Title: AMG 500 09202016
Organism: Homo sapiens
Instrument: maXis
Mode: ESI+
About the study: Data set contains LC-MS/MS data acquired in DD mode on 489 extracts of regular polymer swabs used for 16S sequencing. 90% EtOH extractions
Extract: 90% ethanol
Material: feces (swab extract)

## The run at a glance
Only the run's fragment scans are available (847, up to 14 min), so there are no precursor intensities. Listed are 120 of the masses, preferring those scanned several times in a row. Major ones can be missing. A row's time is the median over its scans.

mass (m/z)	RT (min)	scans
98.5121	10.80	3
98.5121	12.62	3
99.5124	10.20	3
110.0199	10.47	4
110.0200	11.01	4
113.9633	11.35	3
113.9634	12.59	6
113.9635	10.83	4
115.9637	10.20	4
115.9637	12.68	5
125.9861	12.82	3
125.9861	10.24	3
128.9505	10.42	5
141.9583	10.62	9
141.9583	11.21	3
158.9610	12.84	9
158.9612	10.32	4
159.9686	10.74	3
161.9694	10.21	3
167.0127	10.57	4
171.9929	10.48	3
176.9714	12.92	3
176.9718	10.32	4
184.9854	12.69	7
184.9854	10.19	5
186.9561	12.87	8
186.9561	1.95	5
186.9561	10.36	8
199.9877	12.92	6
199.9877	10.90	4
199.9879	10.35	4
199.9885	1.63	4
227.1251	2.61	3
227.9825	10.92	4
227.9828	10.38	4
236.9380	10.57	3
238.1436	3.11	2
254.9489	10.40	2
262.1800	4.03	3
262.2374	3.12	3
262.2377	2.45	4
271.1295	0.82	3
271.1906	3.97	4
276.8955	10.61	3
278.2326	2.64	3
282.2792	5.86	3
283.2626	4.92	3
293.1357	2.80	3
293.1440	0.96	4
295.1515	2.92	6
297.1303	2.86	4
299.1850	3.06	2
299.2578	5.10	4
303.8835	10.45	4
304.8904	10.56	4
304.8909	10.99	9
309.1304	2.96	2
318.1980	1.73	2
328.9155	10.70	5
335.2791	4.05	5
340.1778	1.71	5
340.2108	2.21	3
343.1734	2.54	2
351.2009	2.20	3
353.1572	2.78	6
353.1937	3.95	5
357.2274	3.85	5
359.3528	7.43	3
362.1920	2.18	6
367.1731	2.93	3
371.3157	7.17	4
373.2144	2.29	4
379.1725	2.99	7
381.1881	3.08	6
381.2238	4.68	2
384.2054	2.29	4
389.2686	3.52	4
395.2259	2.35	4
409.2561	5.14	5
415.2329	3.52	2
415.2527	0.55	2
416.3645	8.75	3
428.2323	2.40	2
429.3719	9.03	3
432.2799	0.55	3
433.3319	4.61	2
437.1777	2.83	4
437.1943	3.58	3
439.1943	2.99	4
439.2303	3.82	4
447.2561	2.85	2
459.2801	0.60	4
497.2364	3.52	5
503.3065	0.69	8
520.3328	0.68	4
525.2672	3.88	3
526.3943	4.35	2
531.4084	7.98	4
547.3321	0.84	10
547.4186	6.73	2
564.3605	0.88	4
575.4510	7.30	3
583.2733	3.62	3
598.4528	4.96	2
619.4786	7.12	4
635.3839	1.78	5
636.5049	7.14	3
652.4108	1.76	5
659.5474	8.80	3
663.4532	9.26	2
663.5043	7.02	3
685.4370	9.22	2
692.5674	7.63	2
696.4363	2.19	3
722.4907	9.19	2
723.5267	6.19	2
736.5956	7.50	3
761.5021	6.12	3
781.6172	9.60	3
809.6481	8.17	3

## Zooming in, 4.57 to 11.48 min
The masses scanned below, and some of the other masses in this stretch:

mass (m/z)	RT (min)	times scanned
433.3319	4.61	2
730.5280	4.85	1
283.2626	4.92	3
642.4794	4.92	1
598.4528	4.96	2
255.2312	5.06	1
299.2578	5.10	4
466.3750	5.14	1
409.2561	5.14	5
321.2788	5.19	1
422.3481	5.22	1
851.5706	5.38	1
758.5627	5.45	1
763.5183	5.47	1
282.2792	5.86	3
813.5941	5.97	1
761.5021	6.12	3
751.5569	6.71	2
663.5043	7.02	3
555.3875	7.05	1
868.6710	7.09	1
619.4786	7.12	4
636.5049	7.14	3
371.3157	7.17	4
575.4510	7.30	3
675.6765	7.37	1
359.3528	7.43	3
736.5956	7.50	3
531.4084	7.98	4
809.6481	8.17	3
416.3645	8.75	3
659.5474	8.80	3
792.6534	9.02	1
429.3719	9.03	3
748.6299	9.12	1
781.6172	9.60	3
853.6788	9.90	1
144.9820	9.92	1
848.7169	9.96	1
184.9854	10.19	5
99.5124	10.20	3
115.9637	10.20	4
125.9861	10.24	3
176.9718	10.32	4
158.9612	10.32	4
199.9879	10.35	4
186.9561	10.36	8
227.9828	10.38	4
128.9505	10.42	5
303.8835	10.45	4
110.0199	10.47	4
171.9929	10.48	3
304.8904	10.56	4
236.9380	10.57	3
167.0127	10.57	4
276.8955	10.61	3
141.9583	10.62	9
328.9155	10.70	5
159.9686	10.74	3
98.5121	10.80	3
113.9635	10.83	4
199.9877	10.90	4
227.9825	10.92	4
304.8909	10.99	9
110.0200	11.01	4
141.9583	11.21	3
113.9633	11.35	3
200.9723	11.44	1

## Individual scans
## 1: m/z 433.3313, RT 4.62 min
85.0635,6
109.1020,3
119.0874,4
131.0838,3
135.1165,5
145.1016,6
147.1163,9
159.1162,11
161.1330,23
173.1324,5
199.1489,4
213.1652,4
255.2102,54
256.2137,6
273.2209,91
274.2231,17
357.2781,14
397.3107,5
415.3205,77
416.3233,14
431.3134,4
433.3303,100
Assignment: Tentatively Barbourgenin, CC1C2C(CC3C4CCC5CC(O)CCC5(C)C4CCC32C)OC12CCC(CO)CO2 or a related isomer (C27H44O4, [M+H]+).
Peaks:
433.3303 = C27H45O4+ precursor
415.3205 = C27H43O3+
397.3107 = C27H41O2+
357.2781 = C24H37O2+
273.2209 = C19H29O+
255.2102 = C19H27+
199.1489 = C15H19+
173.1324 = C13H17+
161.1330 = C12H17+
159.1162 = C12H15+
147.1163 = C11H15+
145.1016 = C11H13+
135.1165 = C10H15+

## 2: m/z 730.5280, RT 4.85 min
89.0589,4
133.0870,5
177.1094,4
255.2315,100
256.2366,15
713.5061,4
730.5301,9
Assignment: Likely CCCCCCCCCCCCCC(=O)OCCOCCOCCOCCOCCOCCOCCOCCOCCOCCOCCO or a close isomer (C36H72O13, [M+NH4]+). Class: Fatty Acyls.
Peaks:
730.5301 = C36H76NO13+ precursor
255.2315 = C16H31O2+
89.0589 = C4H9O2+

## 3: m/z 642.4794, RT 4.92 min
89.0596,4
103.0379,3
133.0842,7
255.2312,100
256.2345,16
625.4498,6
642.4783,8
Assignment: Tentatively CCCCCCCCCCCCCC(=O)OCCOCCOCCOCCOCCOCCOCCOCCOCCO or a related isomer (C32H64O11, [M+NH4]+). Class: Fatty Acyls.
Peaks:
642.4783 = C32H68NO11+ precursor
625.4498 = C32H65O11+
255.2312 = C16H31O2+

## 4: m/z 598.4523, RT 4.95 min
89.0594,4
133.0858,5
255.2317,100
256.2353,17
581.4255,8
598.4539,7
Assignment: Tentatively CCCCCCCCCCCCCC(=O)OCCOCCOCCOCCOCCOCCOCCOCCO or a related isomer (C30H60O10, [M+NH4]+). Class: Fatty Acyls.
Peaks:
598.4539 = C30H64NO10+ precursor
581.4255 = C30H61O10+
255.2317 = C16H31O2+
133.0858 = C6H13O3+
Structure candidates for C30H60O10 [M+NH4]+, most likely first:
0.43 CCCCCCCCCCCCCC(=O)OCCOCCOCCOCCOCCOCCOCCOCCO
0.57 other

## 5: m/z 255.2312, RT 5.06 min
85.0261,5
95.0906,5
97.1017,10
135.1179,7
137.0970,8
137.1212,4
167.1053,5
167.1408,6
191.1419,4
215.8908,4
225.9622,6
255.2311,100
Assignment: Ion C16H31O2+, likely [M+H]+ of C16H30O2; structure open.

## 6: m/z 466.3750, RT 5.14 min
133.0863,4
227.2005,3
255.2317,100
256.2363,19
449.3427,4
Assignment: Tentatively CCCCCCCCCCCCCC(=O)OCCOCCOCCOCCOCCO or a related isomer (C24H48O7, [M+NH4]+). Class: Fatty Acyls.
Peaks:
255.2317 = C16H31O2+

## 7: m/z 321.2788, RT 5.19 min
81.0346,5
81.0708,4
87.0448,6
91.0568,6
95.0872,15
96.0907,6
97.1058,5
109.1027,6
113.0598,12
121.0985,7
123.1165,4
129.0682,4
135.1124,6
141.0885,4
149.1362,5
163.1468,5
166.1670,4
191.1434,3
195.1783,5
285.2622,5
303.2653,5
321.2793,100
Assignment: Tentative composition C21H37O2+.

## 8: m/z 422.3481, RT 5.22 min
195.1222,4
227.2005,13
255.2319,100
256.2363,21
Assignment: Composition C22H48NO6+; not identified further. Some main peaks are unassigned, so the spectrum may be mixed.

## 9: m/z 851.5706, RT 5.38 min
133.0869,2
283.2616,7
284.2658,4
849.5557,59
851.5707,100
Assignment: Tentative composition C42H84NaO15+. Another ion of the same compound would help confirm this.

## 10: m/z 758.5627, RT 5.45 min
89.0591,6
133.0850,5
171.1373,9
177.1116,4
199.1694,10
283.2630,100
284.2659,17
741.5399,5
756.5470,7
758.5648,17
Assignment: Tentatively CCCCCCCCCCCCCCCC(=O)OCCOCCOCCOCCOCCOCCOCCOCCOCCOCCOCCO or a related isomer (C38H76O13, [M+NH4]+).
Peaks:
758.5648 = C38H80NO13+ precursor
283.2630 = C18H35O2+
199.1694 = C12H23O2+
177.1116 = C8H17O4+
171.1373 = C10H19O2+
133.0850 = C6H13O3+
89.0591 = C4H9O2+

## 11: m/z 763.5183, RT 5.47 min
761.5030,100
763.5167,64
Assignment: Comes out with scan 10, and the two masses fit one molecule, C38H76O13, as [M+NH4]+ there and [M+Na]+ here. That would make the ion C38H76NaO13+.

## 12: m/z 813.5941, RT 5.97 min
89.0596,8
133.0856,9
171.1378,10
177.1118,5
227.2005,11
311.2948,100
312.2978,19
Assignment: Tentatively CCCCCCCCCCCCCCCCCC(=O)OCCOCCOCCOCCOCCOCCOCCOCCOCCOCCOCCOCCO or a related isomer (C42H84O14, [M+H]+). Class: Fatty Acyls.
Peaks:
311.2948 = C20H39O2+
227.2005 = C14H27O2+
177.1118 = C8H17O4+
171.1378 = C10H19O2+
133.0856 = C6H13O3+
89.0596 = C4H9O2+

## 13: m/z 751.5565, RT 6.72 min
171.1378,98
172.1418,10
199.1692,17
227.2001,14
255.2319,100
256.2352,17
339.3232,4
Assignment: Tentative composition C40H79O12+.
Peaks:
255.2319 = C16H31O2+
227.2001 = C14H27O2+
199.1692 = C12H23O2+
171.1378 = C10H19O2+
Structure candidates for C40H78O12 [M+H]+, most likely first:
0.23 CCCCCCCCCCCCCC(=O)OCCOCCOCCOCCOCCOCCOCCOCCOCCOC(=O)CCCCCCC (in silico)
0.77 other

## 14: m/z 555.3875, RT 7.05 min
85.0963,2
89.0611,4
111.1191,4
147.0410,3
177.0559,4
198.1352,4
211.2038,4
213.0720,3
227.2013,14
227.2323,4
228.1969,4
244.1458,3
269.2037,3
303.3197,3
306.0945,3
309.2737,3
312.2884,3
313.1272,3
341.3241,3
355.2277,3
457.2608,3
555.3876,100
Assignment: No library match. Formula: undetermined.

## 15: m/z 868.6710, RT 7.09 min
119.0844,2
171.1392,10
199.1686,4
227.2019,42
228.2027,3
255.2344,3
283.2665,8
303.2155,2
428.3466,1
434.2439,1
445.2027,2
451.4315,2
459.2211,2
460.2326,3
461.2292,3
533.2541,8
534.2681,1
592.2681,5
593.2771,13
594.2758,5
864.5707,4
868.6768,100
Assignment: Composition C46H94NO13+; not identified further. This scan alone may not settle the call.

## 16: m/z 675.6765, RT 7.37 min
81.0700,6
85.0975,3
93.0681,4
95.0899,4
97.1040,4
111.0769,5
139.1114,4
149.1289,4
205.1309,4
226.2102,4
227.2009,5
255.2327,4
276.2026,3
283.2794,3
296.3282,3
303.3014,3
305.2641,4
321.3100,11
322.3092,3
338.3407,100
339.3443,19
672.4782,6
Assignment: Tentative composition C44H87N2O2+.
Peaks:
338.3407 = C22H44NO+
227.2009 = C14H27O2+
81.0700 = C6H9+

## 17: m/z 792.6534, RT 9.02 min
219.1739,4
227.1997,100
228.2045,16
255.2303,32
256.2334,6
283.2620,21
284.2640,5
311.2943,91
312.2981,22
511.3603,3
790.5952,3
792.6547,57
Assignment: Tentatively CCCCCCCCCCCCCCCCCC(=O)OCCOCCOCCOCCOCCOCCOCCOC(=O)CCCCCCCCCCC or a related isomer (C44H86O10, [M+NH4]+). Class: Glycerolipids.
Peaks:
792.6547 = C44H90NO10+ precursor
311.2943 = C20H39O2+
283.2620 = C18H35O2+
255.2303 = C16H31O2+
227.1997 = C14H27O2+

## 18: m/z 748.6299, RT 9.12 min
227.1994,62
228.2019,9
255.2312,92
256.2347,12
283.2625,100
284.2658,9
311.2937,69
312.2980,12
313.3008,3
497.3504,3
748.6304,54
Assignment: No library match. Tentative formulas, best first: C42H86NO9+, score 0.43.

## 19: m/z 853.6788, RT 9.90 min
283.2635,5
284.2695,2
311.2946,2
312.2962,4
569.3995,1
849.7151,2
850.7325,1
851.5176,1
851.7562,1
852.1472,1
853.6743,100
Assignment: Tentatively CCCCCCCCCCCCCCCCCC(=O)OCCOCCOCCOCCOCCOCCOCCOC(=O)CCCCCCCCCCCCCCC or a related isomer (C48H94O10, [M+Na]+). Another ion of the same compound would help confirm this.
Peaks:
853.6743 = C48H94NaO10+ precursor
569.3995 = C30H58NaO8+
311.2946 = C20H39O2+
283.2635 = C18H35O2+

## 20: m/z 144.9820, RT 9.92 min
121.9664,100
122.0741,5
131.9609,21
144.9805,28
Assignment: Tentative composition C2H7ClO3P+. This scan alone may not settle the call. Some main peaks are unassigned, so the spectrum may be mixed.

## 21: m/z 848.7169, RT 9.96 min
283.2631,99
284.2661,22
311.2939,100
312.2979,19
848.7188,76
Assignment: Elutes with scan 19, and together they fit one molecule, C48H94O10, as [M+Na]+ there and [M+NH4]+ here. Tentatively CCCCCCCCCCCCCCCCCC(=O)OCCOCCOCCOCCOCCOCCOCCOC(=O)CCCCCCCCCCCCCCC or a related isomer (C48H94O10, [M+NH4]+). Class: Glycerolipids.
Peaks:
848.7188 = C48H98NO10+ precursor
311.2939 = C20H39O2+
283.2631 = C18H35O2+
Structure candidates for C48H94O10 [M+NH4]+, most likely first:
0.44 CCCCCCCCCCCCCCCCCC(=O)OCCOCCOCCOCCOCCOCCOCCOC(=O)CCCCCCCCCCCCCCC
0.56 other

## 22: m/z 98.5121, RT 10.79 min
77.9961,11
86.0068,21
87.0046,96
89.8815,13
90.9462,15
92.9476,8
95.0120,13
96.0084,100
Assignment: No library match. Formula: undetermined.

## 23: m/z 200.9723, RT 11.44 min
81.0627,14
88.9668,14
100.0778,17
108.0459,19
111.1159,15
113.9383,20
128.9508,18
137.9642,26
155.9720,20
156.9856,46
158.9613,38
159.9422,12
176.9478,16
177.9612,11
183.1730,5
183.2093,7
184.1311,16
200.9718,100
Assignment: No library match. Formula: undetermined. Precursor loses C2H2O to 158.9613.

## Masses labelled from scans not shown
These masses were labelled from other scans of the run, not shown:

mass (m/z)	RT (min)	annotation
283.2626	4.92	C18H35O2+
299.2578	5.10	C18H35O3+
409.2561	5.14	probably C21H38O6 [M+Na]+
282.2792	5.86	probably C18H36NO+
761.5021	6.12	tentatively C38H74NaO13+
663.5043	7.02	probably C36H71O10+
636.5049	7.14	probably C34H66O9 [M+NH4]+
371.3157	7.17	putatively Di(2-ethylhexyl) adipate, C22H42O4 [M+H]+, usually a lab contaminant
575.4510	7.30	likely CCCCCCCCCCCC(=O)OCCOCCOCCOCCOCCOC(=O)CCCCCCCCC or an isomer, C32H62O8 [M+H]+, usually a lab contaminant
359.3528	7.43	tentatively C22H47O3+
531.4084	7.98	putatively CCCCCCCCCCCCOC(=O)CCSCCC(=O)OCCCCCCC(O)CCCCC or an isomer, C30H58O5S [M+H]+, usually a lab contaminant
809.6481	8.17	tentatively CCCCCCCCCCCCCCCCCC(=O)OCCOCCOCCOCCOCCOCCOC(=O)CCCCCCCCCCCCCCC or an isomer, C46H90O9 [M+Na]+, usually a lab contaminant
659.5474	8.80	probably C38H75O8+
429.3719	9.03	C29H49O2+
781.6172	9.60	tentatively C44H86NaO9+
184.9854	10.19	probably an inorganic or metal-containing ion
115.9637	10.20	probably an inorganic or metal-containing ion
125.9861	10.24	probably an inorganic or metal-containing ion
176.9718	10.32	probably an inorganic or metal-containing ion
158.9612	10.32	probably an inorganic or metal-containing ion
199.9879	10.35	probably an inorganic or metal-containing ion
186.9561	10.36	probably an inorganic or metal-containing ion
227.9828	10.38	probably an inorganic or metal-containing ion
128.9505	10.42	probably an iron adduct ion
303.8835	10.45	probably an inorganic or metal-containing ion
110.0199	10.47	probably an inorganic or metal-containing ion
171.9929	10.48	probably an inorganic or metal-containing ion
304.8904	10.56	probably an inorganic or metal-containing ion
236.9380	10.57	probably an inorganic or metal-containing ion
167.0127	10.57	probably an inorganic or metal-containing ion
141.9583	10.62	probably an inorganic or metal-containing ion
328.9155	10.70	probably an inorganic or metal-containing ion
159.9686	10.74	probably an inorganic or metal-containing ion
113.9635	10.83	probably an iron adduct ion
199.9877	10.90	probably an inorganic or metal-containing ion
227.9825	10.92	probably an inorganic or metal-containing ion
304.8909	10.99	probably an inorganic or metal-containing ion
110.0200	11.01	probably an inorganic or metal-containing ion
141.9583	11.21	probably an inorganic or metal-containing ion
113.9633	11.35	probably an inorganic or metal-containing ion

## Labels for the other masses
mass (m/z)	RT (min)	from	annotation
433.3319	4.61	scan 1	tentatively Barbourgenin or an isomer, C27H44O4 [M+H]+
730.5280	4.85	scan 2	likely CCCCCCCCCCCCCC(=O)OCCOCCOCCOCCOCCOCCOCCOCCOCCOCCOCCO or an isomer, C36H72O13 [M+NH4]+, usually a lab contaminant
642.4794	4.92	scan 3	tentatively CCCCCCCCCCCCCC(=O)OCCOCCOCCOCCOCCOCCOCCOCCOCCO or an isomer, C32H64O11 [M+NH4]+, usually a lab contaminant
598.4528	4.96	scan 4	tentatively CCCCCCCCCCCCCC(=O)OCCOCCOCCOCCOCCOCCOCCOCCO or an isomer, C30H60O10 [M+NH4]+, usually a lab contaminant
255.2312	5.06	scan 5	probably C16H30O2 [M+H]+
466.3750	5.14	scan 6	tentatively CCCCCCCCCCCCCC(=O)OCCOCCOCCOCCOCCO or an isomer, C24H48O7 [M+NH4]+, usually a lab contaminant
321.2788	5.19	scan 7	tentatively C21H37O2+
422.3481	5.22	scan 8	probably C22H48NO6+ (the spectrum may be mixed)
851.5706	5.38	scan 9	tentatively C42H84NaO15+
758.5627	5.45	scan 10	tentatively CCCCCCCCCCCCCCCC(=O)OCCOCCOCCOCCOCCOCCOCCOCCOCCOCCOCCO or an isomer, C38H76O13 [M+NH4]+, usually a lab contaminant
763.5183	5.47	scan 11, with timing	probably [M+Na]+ of the molecule that gives 758.5627 (C38H76O13), usually a lab contaminant
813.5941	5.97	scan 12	tentatively CCCCCCCCCCCCCCCCCC(=O)OCCOCCOCCOCCOCCOCCOCCOCCOCCOCCOCCOCCO or an isomer, C42H84O14 [M+H]+, usually a lab contaminant
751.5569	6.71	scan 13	tentatively C40H79O12+
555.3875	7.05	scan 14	unknown
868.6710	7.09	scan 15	probably C46H94NO13+
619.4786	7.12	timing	probably [M+H]+ of the molecule that gives 636.5049 (C34H66O9)
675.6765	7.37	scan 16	tentatively C44H87N2O2+
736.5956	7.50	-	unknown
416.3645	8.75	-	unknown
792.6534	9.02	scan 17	tentatively CCCCCCCCCCCCCCCCCC(=O)OCCOCCOCCOCCOCCOCCOCCOC(=O)CCCCCCCCCCC or an isomer, C44H86O10 [M+NH4]+, usually a lab contaminant
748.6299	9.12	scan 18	unknown
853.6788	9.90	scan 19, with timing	probably [M+Na]+ of the molecule that gives 848.7169 (C48H94O10), usually a lab contaminant
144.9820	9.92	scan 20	tentatively C2H7ClO3P+ (the spectrum may be mixed)
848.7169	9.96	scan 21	tentatively CCCCCCCCCCCCCCCCCC(=O)OCCOCCOCCOCCOCCOCCOCCOC(=O)CCCCCCCCCCCCCCC or an isomer, C48H94O10 [M+NH4]+, usually a lab contaminant
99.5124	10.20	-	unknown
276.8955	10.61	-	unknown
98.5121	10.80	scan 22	unknown
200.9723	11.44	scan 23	unknown

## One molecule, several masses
- At 5.45 min, 2 masses probably come from one molecule, tentatively CCCCCCCCCCCCCCCC(=O)OCCOCCOCCOCCOCCOCCOCCOCCOCCOCCOCCO or an isomer (C38H76O13), usually a lab contaminant: 758.5627 [M+NH4]+ and 763.5183 [M+Na]+.
- At 7.14 min, 2 masses probably come from one molecule, C34H66O9: 636.5049 [M+NH4]+ and 619.4786 [M+H]+.
- At 9.96 min, 2 masses probably come from one molecule, tentatively CCCCCCCCCCCCCCCCCC(=O)OCCOCCOCCOCCOCCOCCOCCOC(=O)CCCCCCCCCCCCCCC or an isomer (C48H94O10), usually a lab contaminant: 848.7169 [M+NH4]+ and 853.6788 [M+Na]+.